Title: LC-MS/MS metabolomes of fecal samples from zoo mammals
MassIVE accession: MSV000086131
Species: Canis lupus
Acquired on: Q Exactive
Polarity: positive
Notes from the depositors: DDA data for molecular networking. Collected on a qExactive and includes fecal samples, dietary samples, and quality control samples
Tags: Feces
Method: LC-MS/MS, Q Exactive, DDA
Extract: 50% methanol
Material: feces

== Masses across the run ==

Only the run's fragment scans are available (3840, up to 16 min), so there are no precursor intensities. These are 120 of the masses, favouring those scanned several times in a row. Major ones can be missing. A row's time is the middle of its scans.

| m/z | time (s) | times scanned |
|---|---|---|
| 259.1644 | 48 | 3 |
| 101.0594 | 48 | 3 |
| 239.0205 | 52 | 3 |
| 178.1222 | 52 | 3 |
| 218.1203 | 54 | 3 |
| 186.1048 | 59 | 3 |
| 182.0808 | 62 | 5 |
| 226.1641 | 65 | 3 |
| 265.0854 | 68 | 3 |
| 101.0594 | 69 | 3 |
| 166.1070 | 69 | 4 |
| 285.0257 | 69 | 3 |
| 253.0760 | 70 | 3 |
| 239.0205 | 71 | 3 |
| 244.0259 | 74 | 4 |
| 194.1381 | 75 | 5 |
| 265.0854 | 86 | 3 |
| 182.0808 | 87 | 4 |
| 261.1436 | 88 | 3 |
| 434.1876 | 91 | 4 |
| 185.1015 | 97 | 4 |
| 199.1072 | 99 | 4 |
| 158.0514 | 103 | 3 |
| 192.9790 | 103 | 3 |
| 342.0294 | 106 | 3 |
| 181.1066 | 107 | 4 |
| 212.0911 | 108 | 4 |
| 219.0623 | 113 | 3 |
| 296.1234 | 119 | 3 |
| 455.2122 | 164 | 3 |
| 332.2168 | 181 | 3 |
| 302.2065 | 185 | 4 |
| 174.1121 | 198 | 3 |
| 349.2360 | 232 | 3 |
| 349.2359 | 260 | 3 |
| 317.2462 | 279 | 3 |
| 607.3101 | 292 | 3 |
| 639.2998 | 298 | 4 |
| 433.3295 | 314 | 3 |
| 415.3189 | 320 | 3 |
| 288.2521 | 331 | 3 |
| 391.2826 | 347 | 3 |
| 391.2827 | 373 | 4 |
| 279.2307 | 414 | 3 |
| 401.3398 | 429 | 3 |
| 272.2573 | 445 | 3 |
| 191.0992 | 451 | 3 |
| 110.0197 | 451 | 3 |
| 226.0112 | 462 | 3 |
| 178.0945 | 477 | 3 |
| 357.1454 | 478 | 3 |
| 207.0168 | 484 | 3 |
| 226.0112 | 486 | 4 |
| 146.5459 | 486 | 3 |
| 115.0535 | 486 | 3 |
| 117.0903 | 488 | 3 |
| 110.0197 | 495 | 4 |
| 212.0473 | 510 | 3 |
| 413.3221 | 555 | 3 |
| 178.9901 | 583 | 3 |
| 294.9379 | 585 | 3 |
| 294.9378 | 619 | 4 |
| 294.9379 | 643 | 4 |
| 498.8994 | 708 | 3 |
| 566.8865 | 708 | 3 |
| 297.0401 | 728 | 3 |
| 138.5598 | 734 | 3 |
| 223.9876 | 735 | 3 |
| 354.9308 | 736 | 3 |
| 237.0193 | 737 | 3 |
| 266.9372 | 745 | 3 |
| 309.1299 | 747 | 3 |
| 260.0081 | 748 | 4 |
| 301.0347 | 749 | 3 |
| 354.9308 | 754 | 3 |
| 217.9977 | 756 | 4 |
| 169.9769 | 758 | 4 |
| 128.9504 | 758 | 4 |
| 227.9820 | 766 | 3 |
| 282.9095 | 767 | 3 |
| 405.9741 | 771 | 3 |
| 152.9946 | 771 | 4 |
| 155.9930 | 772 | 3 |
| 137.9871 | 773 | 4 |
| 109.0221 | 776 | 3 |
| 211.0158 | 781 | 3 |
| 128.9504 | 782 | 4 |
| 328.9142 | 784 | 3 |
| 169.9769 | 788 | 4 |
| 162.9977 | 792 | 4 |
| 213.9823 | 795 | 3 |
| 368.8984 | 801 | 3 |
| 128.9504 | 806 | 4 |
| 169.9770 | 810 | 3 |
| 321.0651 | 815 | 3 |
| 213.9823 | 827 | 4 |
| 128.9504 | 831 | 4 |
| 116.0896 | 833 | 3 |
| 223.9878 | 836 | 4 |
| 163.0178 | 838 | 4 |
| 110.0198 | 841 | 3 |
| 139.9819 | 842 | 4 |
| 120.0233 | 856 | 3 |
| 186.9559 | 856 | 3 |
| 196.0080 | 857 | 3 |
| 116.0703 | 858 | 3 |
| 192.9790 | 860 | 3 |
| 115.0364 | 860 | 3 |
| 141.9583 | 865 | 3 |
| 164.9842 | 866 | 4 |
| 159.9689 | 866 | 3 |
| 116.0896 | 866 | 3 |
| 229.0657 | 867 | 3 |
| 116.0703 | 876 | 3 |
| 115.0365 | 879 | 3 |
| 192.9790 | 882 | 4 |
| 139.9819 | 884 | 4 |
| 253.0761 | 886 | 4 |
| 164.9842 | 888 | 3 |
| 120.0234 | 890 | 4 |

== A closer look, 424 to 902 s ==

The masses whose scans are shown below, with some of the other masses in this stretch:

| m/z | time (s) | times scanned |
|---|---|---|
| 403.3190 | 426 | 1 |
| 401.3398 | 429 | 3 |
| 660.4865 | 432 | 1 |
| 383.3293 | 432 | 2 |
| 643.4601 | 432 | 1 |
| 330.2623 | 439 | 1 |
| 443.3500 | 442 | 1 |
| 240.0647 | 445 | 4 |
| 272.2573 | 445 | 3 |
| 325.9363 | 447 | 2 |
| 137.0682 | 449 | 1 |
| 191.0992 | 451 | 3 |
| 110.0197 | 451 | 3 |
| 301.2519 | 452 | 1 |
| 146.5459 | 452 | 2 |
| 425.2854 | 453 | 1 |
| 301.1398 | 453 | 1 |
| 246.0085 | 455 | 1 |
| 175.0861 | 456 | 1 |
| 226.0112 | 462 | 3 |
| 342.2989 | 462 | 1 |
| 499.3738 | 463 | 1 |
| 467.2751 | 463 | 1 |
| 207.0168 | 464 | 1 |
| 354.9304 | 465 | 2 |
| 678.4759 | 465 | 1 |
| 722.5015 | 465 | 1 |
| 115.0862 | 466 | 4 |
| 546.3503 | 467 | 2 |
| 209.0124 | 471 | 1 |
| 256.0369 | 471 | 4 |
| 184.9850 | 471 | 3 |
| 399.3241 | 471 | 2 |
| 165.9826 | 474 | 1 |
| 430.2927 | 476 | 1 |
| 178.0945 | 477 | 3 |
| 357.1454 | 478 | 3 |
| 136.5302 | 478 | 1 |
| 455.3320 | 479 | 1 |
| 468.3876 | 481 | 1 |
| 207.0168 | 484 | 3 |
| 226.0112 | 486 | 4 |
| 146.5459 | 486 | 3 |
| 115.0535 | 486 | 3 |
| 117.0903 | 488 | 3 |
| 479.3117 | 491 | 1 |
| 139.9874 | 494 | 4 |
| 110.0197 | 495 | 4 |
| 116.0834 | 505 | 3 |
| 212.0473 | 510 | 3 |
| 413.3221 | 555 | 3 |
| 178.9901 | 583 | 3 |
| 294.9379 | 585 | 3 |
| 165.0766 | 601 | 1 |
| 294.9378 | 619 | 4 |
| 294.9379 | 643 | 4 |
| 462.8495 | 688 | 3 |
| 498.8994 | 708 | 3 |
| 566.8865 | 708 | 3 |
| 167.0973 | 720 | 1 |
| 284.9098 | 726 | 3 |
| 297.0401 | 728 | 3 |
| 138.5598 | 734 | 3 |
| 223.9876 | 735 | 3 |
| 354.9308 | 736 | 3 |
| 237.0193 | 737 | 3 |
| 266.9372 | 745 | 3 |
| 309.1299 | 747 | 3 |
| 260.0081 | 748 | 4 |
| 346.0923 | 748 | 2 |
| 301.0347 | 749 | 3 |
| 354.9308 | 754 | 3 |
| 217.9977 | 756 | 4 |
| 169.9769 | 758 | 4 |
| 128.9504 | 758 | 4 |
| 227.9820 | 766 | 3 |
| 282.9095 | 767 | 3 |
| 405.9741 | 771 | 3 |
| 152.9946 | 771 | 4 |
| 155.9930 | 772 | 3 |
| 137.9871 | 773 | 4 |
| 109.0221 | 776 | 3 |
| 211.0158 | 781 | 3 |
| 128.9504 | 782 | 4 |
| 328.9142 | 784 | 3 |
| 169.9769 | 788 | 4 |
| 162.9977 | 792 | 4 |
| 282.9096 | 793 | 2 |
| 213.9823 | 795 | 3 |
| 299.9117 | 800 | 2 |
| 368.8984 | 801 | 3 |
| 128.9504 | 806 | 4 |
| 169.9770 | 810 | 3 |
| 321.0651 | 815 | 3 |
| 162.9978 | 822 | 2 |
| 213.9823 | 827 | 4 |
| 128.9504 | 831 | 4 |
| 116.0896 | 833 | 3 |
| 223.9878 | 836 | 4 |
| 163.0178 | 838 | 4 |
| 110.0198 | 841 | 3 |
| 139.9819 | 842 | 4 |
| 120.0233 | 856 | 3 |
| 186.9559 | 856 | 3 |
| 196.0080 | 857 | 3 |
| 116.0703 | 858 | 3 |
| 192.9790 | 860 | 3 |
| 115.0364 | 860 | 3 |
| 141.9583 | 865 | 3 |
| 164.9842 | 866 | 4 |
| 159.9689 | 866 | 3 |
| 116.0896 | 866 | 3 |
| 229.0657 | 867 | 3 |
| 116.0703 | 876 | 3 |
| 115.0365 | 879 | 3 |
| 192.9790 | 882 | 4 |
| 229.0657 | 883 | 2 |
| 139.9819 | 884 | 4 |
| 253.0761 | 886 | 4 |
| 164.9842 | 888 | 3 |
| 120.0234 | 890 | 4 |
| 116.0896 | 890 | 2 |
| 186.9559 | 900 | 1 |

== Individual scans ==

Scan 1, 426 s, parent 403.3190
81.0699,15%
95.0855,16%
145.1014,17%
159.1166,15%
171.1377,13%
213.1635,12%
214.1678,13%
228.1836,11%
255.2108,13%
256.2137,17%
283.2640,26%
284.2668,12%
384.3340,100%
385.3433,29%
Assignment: Ion formula probably C26H43O3+. Much of the strong signal is not assigned to this ion.

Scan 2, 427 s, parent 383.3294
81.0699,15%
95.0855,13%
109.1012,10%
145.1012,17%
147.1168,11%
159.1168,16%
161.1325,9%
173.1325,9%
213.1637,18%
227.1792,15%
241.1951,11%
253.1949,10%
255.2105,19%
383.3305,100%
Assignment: Ion formula C27H43O+; adduct and structure open. Class: Steroids and steroid derivatives.
Peaks: 383.3305: C27H43O+ (precursor); 255.2105: C19H27+ loss of C8H16O; 253.1949: C19H25+ loss of C8H18O; 241.1951: C18H25+ loss of C9H18O; 227.1792: C17H23+ loss of C10H20O; 213.1637: C16H21+ loss of C11H22O; 173.1325: C13H17+; 161.1325: C12H17+; 159.1168: C12H15+; 147.1168: C11H15+; 145.1012: C11H13+; 109.1012: C8H13+; 95.0855: C7H11+; 81.0699: C6H9+

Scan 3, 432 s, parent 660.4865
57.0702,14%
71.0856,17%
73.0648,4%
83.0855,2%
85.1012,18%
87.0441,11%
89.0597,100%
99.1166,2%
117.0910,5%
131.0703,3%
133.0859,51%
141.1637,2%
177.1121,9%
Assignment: [M+NH4]+ of C32H66O12; a weak lead is CCCCCCCCCCOCCOCCOCCOCCOCCOCCOCCOCCOCCOCCOCCO or something close to it. Class: Organooxygen compounds.
Peaks: 177.1121: C8H17O4+; 133.0859: C6H13O3+; 117.0910: C6H13O2+; 89.0597: C4H9O2+; 87.0441: C4H7O2+; 85.1012: C6H13+; 73.0648: C4H9O+; 71.0856: C5H11+; 57.0702: C4H9+

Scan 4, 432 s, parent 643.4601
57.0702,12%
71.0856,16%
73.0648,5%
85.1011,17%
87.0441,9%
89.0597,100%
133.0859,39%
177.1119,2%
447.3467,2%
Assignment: Comes out with scan 3, and together they fit one molecule, C32H66O12, as [M+NH4]+ there and [M+H]+ here. So this ion is probably C32H67O12+.
Peaks: 133.0859: C6H13O3+; 89.0597: C4H9O2+; 87.0441: C4H7O2+; 85.1011: C6H13+; 73.0648: C4H9O+; 71.0856: C5H11+; 57.0702: C4H9+

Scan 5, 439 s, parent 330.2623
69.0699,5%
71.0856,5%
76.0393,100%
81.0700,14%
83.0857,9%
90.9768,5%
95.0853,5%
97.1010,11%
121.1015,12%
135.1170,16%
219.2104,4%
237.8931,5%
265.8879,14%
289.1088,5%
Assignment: Tentative: 3-hydroxyhexadecanoyl glycine (C18H35NO4, [M+H]+), C(CCCCCC)CCCCCCC(O)CC(=O)NCC(=O)O, or a close isomer. Branching and double-bond position are not determined by this spectrum. Compound class: Organic acids and derivatives / Carboxylic acids and derivatives.
Peaks: 219.2104: C16H27+; 135.1170: C10H15+; 121.1015: C9H13+; 97.1010: C7H13+; 95.0853: C7H11+; 83.0857: C6H11+; 81.0700: C6H9+; 76.0393: C2H6NO2+; 71.0856: C5H11+; 69.0699: C5H9+

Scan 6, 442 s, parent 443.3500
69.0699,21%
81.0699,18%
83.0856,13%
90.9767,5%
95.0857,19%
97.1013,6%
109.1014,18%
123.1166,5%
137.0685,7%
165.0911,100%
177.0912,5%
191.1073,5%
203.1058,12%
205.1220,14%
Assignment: Ion formula C29H47O3+; adduct and structure open. Class: Prenol lipids.
Possible structures (probability): 13'-carboxy-alpha-tocopherol, Cc1c(C)c2c(c(C)c1O)CCC(C)(CCCC(C)CCCC(C)CCCC(C)C(=O)O)O2 as [M+H-H2O]+: 0.17; CC(C)=CCCC(C)=CCCC(C)=CCCC(C)(O)CCc1c(C)c(O)c(C)c(C)c1O as [M+H]+: 0.06; CC(C=O)=CCCC(C)CCCC(C)CCCC1(C)CCc2c(C)c(O)c(C)c(C)c2O1 as [M+H]+ (in silico): 0.04; other: 0.73
Peaks: 205.1220: C13H17O2+; 203.1058: C13H15O2+; 191.1073: C12H15O2+; 177.0912: C11H13O2+; 165.0911: C10H13O2+; 123.1166: C9H15+; 109.1014: C8H13+; 97.1013: C7H13+; 95.0857: C7H11+; 83.0856: C6H11+; 81.0699: C6H9+; 69.0699: C5H9+

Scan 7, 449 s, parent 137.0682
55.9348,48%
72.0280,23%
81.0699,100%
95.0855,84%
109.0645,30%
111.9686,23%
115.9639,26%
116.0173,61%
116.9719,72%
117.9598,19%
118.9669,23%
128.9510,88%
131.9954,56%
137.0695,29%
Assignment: No confident match or formula.

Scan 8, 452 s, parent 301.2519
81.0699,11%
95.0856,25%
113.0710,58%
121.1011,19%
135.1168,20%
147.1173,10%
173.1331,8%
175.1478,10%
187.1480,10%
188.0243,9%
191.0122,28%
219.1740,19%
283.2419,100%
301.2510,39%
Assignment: Ion formula C21H33O+; adduct and structure open. Class: Steroids and steroid derivatives.
Possible structures (probability): CC(=O)C1CCC2C3CC=C4CCCCC4(C)C3CCC12C as [M+H]+: 0.07; 3alpha-hydroxy-5alpha-pregnan-20-one, CC(=O)C1CCC2C3CCC4CC(O)CCC4(C)C3CCC12C as [M+H-H2O]+: 0.05; other: 0.88
Peaks: 301.2510: C21H33O+ (precursor); 283.2419: C21H31+ loss of H2O; 219.1740: C15H23O+ loss of C6H10; 187.1480: C14H19+ loss of C7H14O; 175.1478: C13H19+ loss of C8H14O; 173.1331: C13H17+ loss of C8H16O; 147.1173: C11H15+ loss of C10H18O; 135.1168: C10H15+ loss of C11H18O; 121.1011: C9H13+ loss of C12H20O; 95.0856: C7H11+; 81.0699: C6H9+

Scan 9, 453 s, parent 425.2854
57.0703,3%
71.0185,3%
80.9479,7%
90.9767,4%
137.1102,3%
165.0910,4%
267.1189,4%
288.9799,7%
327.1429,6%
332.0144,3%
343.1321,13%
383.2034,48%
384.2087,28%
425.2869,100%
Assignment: Low-mass fragments fit 165.0910 C10H13O2+, 57.0703 C4H9+.

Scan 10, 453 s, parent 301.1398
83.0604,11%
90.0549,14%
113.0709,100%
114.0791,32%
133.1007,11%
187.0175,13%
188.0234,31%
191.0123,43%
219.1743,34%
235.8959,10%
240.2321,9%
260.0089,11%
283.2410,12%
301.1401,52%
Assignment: Ion formula probably C16H22NaO4+. This ion alone may not settle the call. Much of the strong signal is not assigned to this ion.

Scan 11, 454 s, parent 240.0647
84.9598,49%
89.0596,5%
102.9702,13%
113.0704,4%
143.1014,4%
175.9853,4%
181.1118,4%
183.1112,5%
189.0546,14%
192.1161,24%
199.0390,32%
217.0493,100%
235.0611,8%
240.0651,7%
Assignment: Likely calcium adduct ion: CaC8H14N3O3+.

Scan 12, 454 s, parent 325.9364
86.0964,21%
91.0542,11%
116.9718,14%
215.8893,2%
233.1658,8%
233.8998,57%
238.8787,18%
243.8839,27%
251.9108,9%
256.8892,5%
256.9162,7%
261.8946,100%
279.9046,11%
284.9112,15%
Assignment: Reads as inorganic or metal-containing ion.

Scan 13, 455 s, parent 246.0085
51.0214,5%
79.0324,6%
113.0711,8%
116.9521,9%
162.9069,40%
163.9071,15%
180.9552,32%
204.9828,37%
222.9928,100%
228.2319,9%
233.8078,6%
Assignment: Reads as inorganic or metal-containing ion.

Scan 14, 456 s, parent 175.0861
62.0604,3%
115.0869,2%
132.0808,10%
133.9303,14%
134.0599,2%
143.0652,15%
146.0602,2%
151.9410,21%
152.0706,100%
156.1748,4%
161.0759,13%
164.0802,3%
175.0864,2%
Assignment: Low-mass fragments fit 132.0808 C9H10N+.

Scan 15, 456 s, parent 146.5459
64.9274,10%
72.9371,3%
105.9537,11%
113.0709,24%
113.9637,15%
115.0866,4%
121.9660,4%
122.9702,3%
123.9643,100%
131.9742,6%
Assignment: Reads as inorganic or metal-containing ion.

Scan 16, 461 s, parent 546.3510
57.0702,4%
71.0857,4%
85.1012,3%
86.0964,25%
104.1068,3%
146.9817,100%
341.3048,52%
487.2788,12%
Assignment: C26H54NNaO7P+; most likely C26H54NO7P as [M+Na]+. No structure assigned. Class: Glycerophospholipids.
Peaks: 487.2788: C23H45NaO7P+ loss of C3H9N; 341.3048: C21H41O3+; 146.9817: C2H5NaO4P+; 86.0964: C5H12N+; 71.0857: C5H11+

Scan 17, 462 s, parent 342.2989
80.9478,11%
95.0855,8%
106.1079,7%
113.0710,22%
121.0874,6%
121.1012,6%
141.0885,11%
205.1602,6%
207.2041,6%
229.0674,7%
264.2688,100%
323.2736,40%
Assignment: Probably Cer 20:1;O2, C20H39NO3, as [M+H]+.
Peaks: 264.2688: C18H34N+ loss of C2H6O3; 121.1012: C9H13+; 95.0855: C7H11+

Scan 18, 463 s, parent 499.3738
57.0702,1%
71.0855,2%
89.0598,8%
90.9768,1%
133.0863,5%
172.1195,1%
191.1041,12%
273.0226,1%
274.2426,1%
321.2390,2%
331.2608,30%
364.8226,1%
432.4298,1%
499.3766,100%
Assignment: Ion formula probably C30H52NaO4+.
Peaks: 499.3766: C30H52NaO4+ (precursor); 331.2608: C20H36NaO2+ loss of C10H16O2; 321.2390: C18H34NaO3+ loss of C12H18O; 191.1041: C10H16NaO2+; 71.0855: C5H11+

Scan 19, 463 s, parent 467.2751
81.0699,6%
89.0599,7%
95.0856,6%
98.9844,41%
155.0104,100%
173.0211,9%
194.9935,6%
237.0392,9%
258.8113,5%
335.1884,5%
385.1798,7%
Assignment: C22H44O8P+; most likely C22H43O8P as [M+H]+. No structure assigned. Class: Glycerophospholipids.
Peaks: 173.0211: C3H10O6P+; 155.0104: C3H8O5P+; 98.9844: H4O4P+; 95.0856: C7H11+; 89.0599: C4H9O2+; 81.0699: C6H9+

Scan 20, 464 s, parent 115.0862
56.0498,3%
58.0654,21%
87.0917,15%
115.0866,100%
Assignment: C5H11N2O+; most likely C5H10N2O as [M+H]+. No structure assigned.
Possible structures for C5H10N2O [M+H]+ (probability): 1,3-Dimethyl-2-imidazolidinone, CN1CCN(C)C1=O: 0.34; 1-methylpiperazin-2-one, CN1CCNCC1=O: 0.07; other: 0.59
Peaks: 115.0866: C5H11N2O+ (precursor); 87.0917: C4H11N2+ loss of CO; 58.0654: C3H8N+ loss of C2H3NO; 56.0498: C3H6N+ loss of C2H5NO

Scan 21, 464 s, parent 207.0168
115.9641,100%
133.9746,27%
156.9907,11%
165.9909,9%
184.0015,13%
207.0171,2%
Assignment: Reads as inorganic or metal-containing ion.

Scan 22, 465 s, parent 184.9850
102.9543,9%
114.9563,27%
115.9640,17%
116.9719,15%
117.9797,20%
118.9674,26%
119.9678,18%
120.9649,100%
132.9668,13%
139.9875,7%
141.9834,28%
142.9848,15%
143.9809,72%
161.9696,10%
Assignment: Reads as inorganic or metal-containing ion.

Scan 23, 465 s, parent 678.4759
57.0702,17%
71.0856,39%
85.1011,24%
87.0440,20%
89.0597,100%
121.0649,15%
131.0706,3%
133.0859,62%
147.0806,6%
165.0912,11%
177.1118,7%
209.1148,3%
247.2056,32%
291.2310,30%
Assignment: C35H68NO11+; most likely C35H64O11 as [M+NH4]+. No structure assigned. Class: Phenol ethers.
Possible structures for C35H64O11 [M+NH4]+ (probability): CCCCCCCCCc1ccc(OCCOCCOCCOCCOCCOCCOCCOCCOCCOCCO)cc1: 0.29; CCCCCCC(C)(C)c1ccc(OCCOCCOCCOCCOCCOCCOCCOCCOCCOCCO)cc1: 0.14; CC(C)C(C)CC(C)(C)c1ccc(OCCOCCOCCOCCOCCOCCOCCOCCOCCOCCO)cc1: 0.06; CC(C)CCCCCCc1ccc(OCCOCCOCCOCCOCCOCCOCCOCCOCCOCCO)cc1: 0.03; other: 0.48
Peaks: 291.2310: C19H31O2+; 247.2056: C17H27O+; 177.1118: C8H17O4+; 165.0912: C10H13O2+; 147.0806: C10H11O+; 133.0859: C6H13O3+; 121.0649: C8H9O+; 89.0597: C4H9O2+; 87.0440: C4H7O2+; 85.1011: C6H13+; 71.0856: C5H11+; 57.0702: C4H9+

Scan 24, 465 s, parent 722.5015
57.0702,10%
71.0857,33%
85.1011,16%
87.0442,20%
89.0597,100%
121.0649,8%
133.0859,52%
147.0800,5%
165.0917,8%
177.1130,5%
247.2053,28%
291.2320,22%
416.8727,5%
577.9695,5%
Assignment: [M+NH4]+ of C37H68O12; a weak lead is CCCCCCCCCc1ccc(OCCOCCOCCOCCOCCOCCOCCOCCOCCOCCOCCO)cc1 or something close to it. Class: Phenol ethers.
Possible structures for C37H68O12 [M+NH4]+ (probability): CCCCCCCCCc1ccc(OCCOCCOCCOCCOCCOCCOCCOCCOCCOCCOCCO)cc1: 0.37; CCCCCCC(C)(C)c1ccc(OCCOCCOCCOCCOCCOCCOCCOCCOCCOCCOCCO)cc1: 0.11; CCC(C)CCC(CC)c1ccc(OCCOCCOCCOCCOCCOCCOCCOCCOCCOCCOCCO)cc1: 0.06; other: 0.46
Peaks: 291.2320: C19H31O2+; 247.2053: C17H27O+; 177.1130: C8H17O4+; 165.0917: C10H13O2+; 147.0800: C10H11O+; 133.0859: C6H13O3+; 121.0649: C8H9O+; 89.0597: C4H9O2+; 87.0442: C4H7O2+; 85.1011: C6H13+; 71.0857: C5H11+; 57.0702: C4H9+

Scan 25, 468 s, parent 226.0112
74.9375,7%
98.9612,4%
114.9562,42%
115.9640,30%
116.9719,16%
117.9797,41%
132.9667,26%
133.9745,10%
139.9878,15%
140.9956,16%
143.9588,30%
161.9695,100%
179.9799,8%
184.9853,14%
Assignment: Reads as inorganic or metal-containing ion.

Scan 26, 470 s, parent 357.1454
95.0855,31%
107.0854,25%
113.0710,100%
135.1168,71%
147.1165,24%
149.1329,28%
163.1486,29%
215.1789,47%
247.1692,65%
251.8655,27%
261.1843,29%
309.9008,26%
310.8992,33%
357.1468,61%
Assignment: Low-mass fragments fit 163.1486 C12H19+, 149.1329 C11H17+, 147.1165 C11H15+, 135.1168 C10H15+, 113.0710 C5H9N2O+, 107.0854 C8H11+, 95.0855 C7H11+.

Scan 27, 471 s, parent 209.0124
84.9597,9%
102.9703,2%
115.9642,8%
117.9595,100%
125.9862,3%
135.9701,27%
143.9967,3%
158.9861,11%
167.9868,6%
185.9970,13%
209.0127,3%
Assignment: Reads as inorganic or metal-containing ion.

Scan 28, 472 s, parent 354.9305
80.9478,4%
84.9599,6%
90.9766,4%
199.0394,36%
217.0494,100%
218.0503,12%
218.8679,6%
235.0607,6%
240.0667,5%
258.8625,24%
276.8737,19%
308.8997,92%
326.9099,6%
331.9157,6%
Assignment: Reads as inorganic or metal-containing ion. This scan alone may not settle the call.

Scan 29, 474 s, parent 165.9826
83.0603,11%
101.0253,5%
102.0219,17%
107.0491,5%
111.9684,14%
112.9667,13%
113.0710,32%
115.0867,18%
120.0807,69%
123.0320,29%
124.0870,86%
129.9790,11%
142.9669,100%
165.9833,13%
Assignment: Reads as inorganic or metal-containing ion. This scan alone may not settle the call.

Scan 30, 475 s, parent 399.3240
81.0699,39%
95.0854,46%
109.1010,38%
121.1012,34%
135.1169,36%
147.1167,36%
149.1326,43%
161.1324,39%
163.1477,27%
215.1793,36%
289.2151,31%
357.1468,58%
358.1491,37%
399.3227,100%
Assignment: Low-mass fragments fit 163.1477 C12H19+, 161.1324 C12H17+, 149.1326 C11H17+, 147.1167 C11H15+, 135.1169 C10H15+, 121.1012 C9H13+, 109.1010 C8H13+, 95.0854 C7H11+, 81.0699 C6H9+.

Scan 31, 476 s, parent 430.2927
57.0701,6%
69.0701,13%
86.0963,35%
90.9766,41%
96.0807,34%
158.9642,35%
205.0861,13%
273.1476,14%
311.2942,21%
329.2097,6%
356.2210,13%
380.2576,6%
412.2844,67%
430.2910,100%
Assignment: Mass differences fit H2O to 412.2844. Low-mass fragments fit 96.0807 C6H10N+, 86.0963 C5H12N+, 69.0701 C5H9+, 57.0701 C4H9+.

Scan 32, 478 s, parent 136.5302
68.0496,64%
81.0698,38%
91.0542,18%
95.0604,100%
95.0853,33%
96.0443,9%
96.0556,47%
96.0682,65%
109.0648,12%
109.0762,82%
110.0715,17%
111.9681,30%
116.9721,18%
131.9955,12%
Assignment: Unknown.

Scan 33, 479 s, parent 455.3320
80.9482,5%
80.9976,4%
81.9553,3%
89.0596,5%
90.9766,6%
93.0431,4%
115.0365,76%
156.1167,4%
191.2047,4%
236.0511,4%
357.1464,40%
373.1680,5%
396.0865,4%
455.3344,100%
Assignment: Ion formula probably C24H48NaO6+.
Peaks: 455.3344: C24H48NaO6+ (precursor); 115.0365: C3H8NaO3+; 80.9976: C4HO2+

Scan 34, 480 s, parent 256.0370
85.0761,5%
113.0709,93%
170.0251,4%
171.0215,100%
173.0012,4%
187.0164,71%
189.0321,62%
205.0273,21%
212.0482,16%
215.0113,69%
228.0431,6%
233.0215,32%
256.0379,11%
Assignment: Mass differences fit CO2 to 212.0482. Low-mass fragments fit 113.0709 C5H9N2O+.

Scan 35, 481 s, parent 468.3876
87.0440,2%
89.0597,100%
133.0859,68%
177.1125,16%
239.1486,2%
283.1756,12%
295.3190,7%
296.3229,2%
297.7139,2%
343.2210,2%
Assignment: C24H54NO7+; most likely C24H50O7 as [M+NH4]+. No structure assigned. Class: Organooxygen compounds.
Possible structures for C24H50O7 [M+NH4]+ (probability): Hexaethylene glycol monododecyl ether, CCCCCCCCCCCCOCCOCCOCCOCCOCCOCCO: 0.15; CCCCCCCCCCC(C)OCCOCCOCCOCCOCCOCCO (in silico): 0.05; CCCCCCCC(CCCC)OCCOCCOCCOCCOCCOCCO: 0.04; other: 0.76
Peaks: 283.1756: C12H27O7+ loss of C12H27N

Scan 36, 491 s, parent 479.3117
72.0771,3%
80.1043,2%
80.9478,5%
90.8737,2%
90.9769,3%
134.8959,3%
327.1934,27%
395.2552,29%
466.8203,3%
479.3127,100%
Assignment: Candidate ion formulas, none certain: C24H48O7P+, score 0.31.

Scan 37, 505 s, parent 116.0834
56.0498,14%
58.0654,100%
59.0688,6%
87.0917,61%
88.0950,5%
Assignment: Low-mass fragments fit 58.0654 C3H8N+, 56.0498 C3H6N+.

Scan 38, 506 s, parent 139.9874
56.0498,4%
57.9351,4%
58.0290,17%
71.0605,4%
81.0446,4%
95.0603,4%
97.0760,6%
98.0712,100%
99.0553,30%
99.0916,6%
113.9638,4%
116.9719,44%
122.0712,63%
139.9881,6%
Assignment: Reads as inorganic or metal-containing ion. This scan alone may not settle the call.

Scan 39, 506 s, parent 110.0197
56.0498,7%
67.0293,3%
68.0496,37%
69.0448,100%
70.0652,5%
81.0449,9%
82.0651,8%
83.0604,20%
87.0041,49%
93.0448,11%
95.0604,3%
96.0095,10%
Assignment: Reads as inorganic or metal-containing ion. This scan alone may not settle the call.

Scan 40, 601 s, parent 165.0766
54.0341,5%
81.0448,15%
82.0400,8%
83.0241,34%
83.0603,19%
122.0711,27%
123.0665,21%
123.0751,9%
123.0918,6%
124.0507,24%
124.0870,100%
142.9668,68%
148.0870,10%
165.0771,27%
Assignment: Ion formula probably C7H9N4O+.

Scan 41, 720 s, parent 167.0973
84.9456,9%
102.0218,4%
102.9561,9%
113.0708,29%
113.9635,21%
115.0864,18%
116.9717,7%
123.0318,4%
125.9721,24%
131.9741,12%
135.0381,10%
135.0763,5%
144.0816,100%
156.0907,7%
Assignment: Not annotated.

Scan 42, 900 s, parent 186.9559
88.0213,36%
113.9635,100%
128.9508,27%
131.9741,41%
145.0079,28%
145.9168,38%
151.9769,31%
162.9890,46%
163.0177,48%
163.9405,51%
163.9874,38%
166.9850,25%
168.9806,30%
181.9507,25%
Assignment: Reads as inorganic or metal-containing ion.

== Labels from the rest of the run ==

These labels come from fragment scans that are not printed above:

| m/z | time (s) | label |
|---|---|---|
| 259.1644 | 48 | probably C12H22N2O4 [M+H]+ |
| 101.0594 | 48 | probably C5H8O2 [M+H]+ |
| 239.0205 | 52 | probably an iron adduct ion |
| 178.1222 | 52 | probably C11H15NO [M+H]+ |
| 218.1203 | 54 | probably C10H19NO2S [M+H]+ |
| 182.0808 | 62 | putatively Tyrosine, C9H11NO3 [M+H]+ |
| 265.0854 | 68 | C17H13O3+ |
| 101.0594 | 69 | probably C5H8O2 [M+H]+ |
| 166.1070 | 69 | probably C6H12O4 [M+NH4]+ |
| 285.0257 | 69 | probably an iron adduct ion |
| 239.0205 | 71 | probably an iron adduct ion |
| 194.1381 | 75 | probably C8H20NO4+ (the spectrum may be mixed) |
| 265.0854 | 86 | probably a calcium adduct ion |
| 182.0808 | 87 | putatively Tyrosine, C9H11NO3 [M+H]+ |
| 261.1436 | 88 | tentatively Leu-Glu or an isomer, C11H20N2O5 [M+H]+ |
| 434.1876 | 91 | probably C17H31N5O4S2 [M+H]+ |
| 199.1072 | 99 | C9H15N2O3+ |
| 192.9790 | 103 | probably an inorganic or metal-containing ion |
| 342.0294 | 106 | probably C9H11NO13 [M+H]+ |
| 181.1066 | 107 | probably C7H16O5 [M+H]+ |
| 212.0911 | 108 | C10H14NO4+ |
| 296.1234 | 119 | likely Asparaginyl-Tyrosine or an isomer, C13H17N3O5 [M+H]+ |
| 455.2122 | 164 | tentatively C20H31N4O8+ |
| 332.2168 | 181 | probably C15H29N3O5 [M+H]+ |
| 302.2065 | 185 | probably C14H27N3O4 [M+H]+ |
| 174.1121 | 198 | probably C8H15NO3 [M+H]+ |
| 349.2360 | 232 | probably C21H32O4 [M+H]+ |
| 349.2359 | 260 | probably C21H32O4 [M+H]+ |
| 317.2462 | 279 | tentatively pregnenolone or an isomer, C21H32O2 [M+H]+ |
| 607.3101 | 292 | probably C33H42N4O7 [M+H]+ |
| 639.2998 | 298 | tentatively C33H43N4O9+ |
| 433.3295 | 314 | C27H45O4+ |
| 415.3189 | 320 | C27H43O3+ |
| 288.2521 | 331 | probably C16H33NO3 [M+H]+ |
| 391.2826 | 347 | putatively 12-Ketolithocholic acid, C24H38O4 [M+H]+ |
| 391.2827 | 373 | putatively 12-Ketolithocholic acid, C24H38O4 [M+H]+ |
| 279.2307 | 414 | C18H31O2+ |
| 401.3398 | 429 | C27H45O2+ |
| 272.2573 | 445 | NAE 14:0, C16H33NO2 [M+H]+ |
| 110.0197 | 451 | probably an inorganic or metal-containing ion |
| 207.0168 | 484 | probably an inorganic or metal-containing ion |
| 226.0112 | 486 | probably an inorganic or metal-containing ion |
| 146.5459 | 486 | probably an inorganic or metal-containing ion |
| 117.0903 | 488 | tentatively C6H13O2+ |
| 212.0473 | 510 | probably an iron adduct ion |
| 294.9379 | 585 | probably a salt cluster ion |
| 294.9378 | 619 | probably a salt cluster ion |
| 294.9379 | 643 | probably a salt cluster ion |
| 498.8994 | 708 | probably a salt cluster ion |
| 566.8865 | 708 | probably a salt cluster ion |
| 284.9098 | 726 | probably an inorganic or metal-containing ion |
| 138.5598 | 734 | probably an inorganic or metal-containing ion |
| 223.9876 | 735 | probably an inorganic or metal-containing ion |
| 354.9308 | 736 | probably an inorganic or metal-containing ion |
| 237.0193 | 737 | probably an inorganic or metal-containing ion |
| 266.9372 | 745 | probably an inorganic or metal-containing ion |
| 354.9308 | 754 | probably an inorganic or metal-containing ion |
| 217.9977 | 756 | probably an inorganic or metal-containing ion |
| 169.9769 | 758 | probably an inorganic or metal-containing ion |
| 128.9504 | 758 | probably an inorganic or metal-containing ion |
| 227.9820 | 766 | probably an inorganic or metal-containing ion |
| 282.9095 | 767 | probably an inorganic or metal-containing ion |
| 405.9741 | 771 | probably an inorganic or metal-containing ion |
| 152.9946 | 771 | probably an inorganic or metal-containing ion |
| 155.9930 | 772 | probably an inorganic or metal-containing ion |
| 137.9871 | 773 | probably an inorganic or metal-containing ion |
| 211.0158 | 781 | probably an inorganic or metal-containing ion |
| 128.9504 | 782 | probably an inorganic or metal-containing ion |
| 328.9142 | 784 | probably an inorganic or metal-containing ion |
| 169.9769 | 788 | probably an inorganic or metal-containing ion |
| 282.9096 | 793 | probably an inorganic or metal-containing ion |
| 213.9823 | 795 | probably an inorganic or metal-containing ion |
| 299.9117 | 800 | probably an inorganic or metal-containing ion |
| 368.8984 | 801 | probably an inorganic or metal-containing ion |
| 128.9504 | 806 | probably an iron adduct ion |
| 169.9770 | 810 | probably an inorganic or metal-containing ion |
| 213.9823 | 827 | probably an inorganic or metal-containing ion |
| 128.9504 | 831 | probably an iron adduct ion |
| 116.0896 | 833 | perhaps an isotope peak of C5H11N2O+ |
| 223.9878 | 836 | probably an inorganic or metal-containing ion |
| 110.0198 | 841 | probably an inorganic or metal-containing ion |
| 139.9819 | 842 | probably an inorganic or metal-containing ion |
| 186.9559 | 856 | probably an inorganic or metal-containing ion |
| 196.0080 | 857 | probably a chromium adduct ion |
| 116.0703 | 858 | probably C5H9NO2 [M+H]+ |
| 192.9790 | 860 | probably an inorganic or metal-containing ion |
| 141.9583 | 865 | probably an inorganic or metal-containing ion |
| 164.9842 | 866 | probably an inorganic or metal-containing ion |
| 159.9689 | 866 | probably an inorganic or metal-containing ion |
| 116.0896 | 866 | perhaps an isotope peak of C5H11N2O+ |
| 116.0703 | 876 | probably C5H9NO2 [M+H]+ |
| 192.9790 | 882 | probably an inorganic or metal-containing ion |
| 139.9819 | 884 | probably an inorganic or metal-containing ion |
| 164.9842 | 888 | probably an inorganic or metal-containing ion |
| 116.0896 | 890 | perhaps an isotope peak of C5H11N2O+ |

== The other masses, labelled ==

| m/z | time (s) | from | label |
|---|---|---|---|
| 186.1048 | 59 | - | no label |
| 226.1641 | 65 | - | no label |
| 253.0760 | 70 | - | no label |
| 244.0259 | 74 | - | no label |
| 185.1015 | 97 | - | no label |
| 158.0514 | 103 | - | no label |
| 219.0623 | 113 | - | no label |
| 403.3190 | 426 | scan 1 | tentatively C26H43O3+ (the spectrum may be mixed) |
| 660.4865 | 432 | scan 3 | tentatively CCCCCCCCCCOCCOCCOCCOCCOCCOCCOCCOCCOCCOCCOCCO or an isomer, C32H66O12 [M+NH4]+, usually a lab contaminant |
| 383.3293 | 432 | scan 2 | C27H43O+ |
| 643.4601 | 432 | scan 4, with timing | probably [M+H]+ of the molecule that gives 660.4865 (tentatively CCCCCCCCCCOCCOCCOCCOCCOCCOCCOCCOCCOCCOCCOCCO or an isomer), usually a lab contaminant |
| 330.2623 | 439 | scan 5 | tentatively 3-hydroxyhexadecanoyl glycine or an isomer, C18H35NO4 [M+H]+ |
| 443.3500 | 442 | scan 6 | C29H47O3+ |
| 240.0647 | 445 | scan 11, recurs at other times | probably a calcium adduct ion (perhaps background, or a peak's tail) |
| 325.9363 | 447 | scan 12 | probably an inorganic or metal-containing ion |
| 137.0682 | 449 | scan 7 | no label |
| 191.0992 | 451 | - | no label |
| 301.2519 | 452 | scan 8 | C21H33O+ |
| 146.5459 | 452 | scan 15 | probably an inorganic or metal-containing ion |
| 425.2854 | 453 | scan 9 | no label |
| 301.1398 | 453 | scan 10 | tentatively C16H22NaO4+ (the spectrum may be mixed) |
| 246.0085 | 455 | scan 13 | probably an inorganic or metal-containing ion |
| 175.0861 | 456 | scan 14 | no label |
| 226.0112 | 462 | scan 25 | probably an inorganic or metal-containing ion |
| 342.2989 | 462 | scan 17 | likely Cer 20:1;O2, C20H39NO3 [M+H]+ |
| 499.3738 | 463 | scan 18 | tentatively C30H52NaO4+ |
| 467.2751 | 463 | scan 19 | probably C22H43O8P [M+H]+ |
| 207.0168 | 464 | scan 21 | probably an inorganic or metal-containing ion |
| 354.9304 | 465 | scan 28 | probably an inorganic or metal-containing ion |
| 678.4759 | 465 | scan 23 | probably C35H64O11 [M+NH4]+, in a PEG-type series, so probably a contaminant |
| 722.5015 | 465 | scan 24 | tentatively CCCCCCCCCc1ccc(OCCOCCOCCOCCOCCOCCOCCOCCOCCOCCOCCO)cc1 or an isomer, C37H68O12 [M+NH4]+, usually a lab contaminant |
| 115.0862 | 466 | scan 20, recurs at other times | probably C5H10N2O [M+H]+ (perhaps background, or a peak's tail) |
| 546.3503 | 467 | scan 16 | probably C26H54NO7P [M+Na]+ |
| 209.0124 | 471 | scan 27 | probably an inorganic or metal-containing ion |
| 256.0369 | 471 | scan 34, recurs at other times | no label (perhaps background, or a peak's tail) |
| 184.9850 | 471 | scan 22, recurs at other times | probably an inorganic or metal-containing ion (perhaps background, or a peak's tail) |
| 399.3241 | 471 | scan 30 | no label |
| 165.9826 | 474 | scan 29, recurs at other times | probably an inorganic or metal-containing ion (perhaps background, or a peak's tail) |
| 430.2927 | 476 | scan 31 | no label |
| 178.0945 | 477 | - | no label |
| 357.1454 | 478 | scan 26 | no label |
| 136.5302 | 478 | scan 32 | no label |
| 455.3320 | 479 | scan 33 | tentatively C24H48NaO6+ |
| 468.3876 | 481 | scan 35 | probably C24H50O7 [M+NH4]+ |
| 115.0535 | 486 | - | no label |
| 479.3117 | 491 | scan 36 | no label |
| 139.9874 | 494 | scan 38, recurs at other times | probably an inorganic or metal-containing ion (perhaps background, or a peak's tail) |
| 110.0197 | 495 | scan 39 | probably an inorganic or metal-containing ion |
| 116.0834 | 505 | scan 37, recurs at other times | no label (perhaps background, or a peak's tail) |
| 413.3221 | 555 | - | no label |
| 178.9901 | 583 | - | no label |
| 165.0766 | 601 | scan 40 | tentatively C7H9N4O+ |
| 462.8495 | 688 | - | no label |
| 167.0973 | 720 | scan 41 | no label |
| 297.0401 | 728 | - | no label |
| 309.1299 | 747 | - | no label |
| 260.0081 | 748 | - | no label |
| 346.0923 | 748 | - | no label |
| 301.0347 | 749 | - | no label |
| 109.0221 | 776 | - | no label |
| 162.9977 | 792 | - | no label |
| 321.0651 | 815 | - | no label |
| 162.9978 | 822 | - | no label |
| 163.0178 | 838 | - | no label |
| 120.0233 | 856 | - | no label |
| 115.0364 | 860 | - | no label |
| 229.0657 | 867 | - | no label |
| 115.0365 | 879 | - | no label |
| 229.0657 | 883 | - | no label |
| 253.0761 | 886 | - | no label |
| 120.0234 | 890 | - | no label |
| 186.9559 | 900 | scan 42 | probably an inorganic or metal-containing ion |

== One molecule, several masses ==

- At 432 s, 2 masses probably come from one molecule, tentatively CCCCCCCCCCOCCOCCOCCOCCOCCOCCOCCOCCOCCOCCOCCO or an isomer (C32H66O12), usually a lab contaminant: 660.4865 [M+NH4]+ and 643.4601 [M+H]+.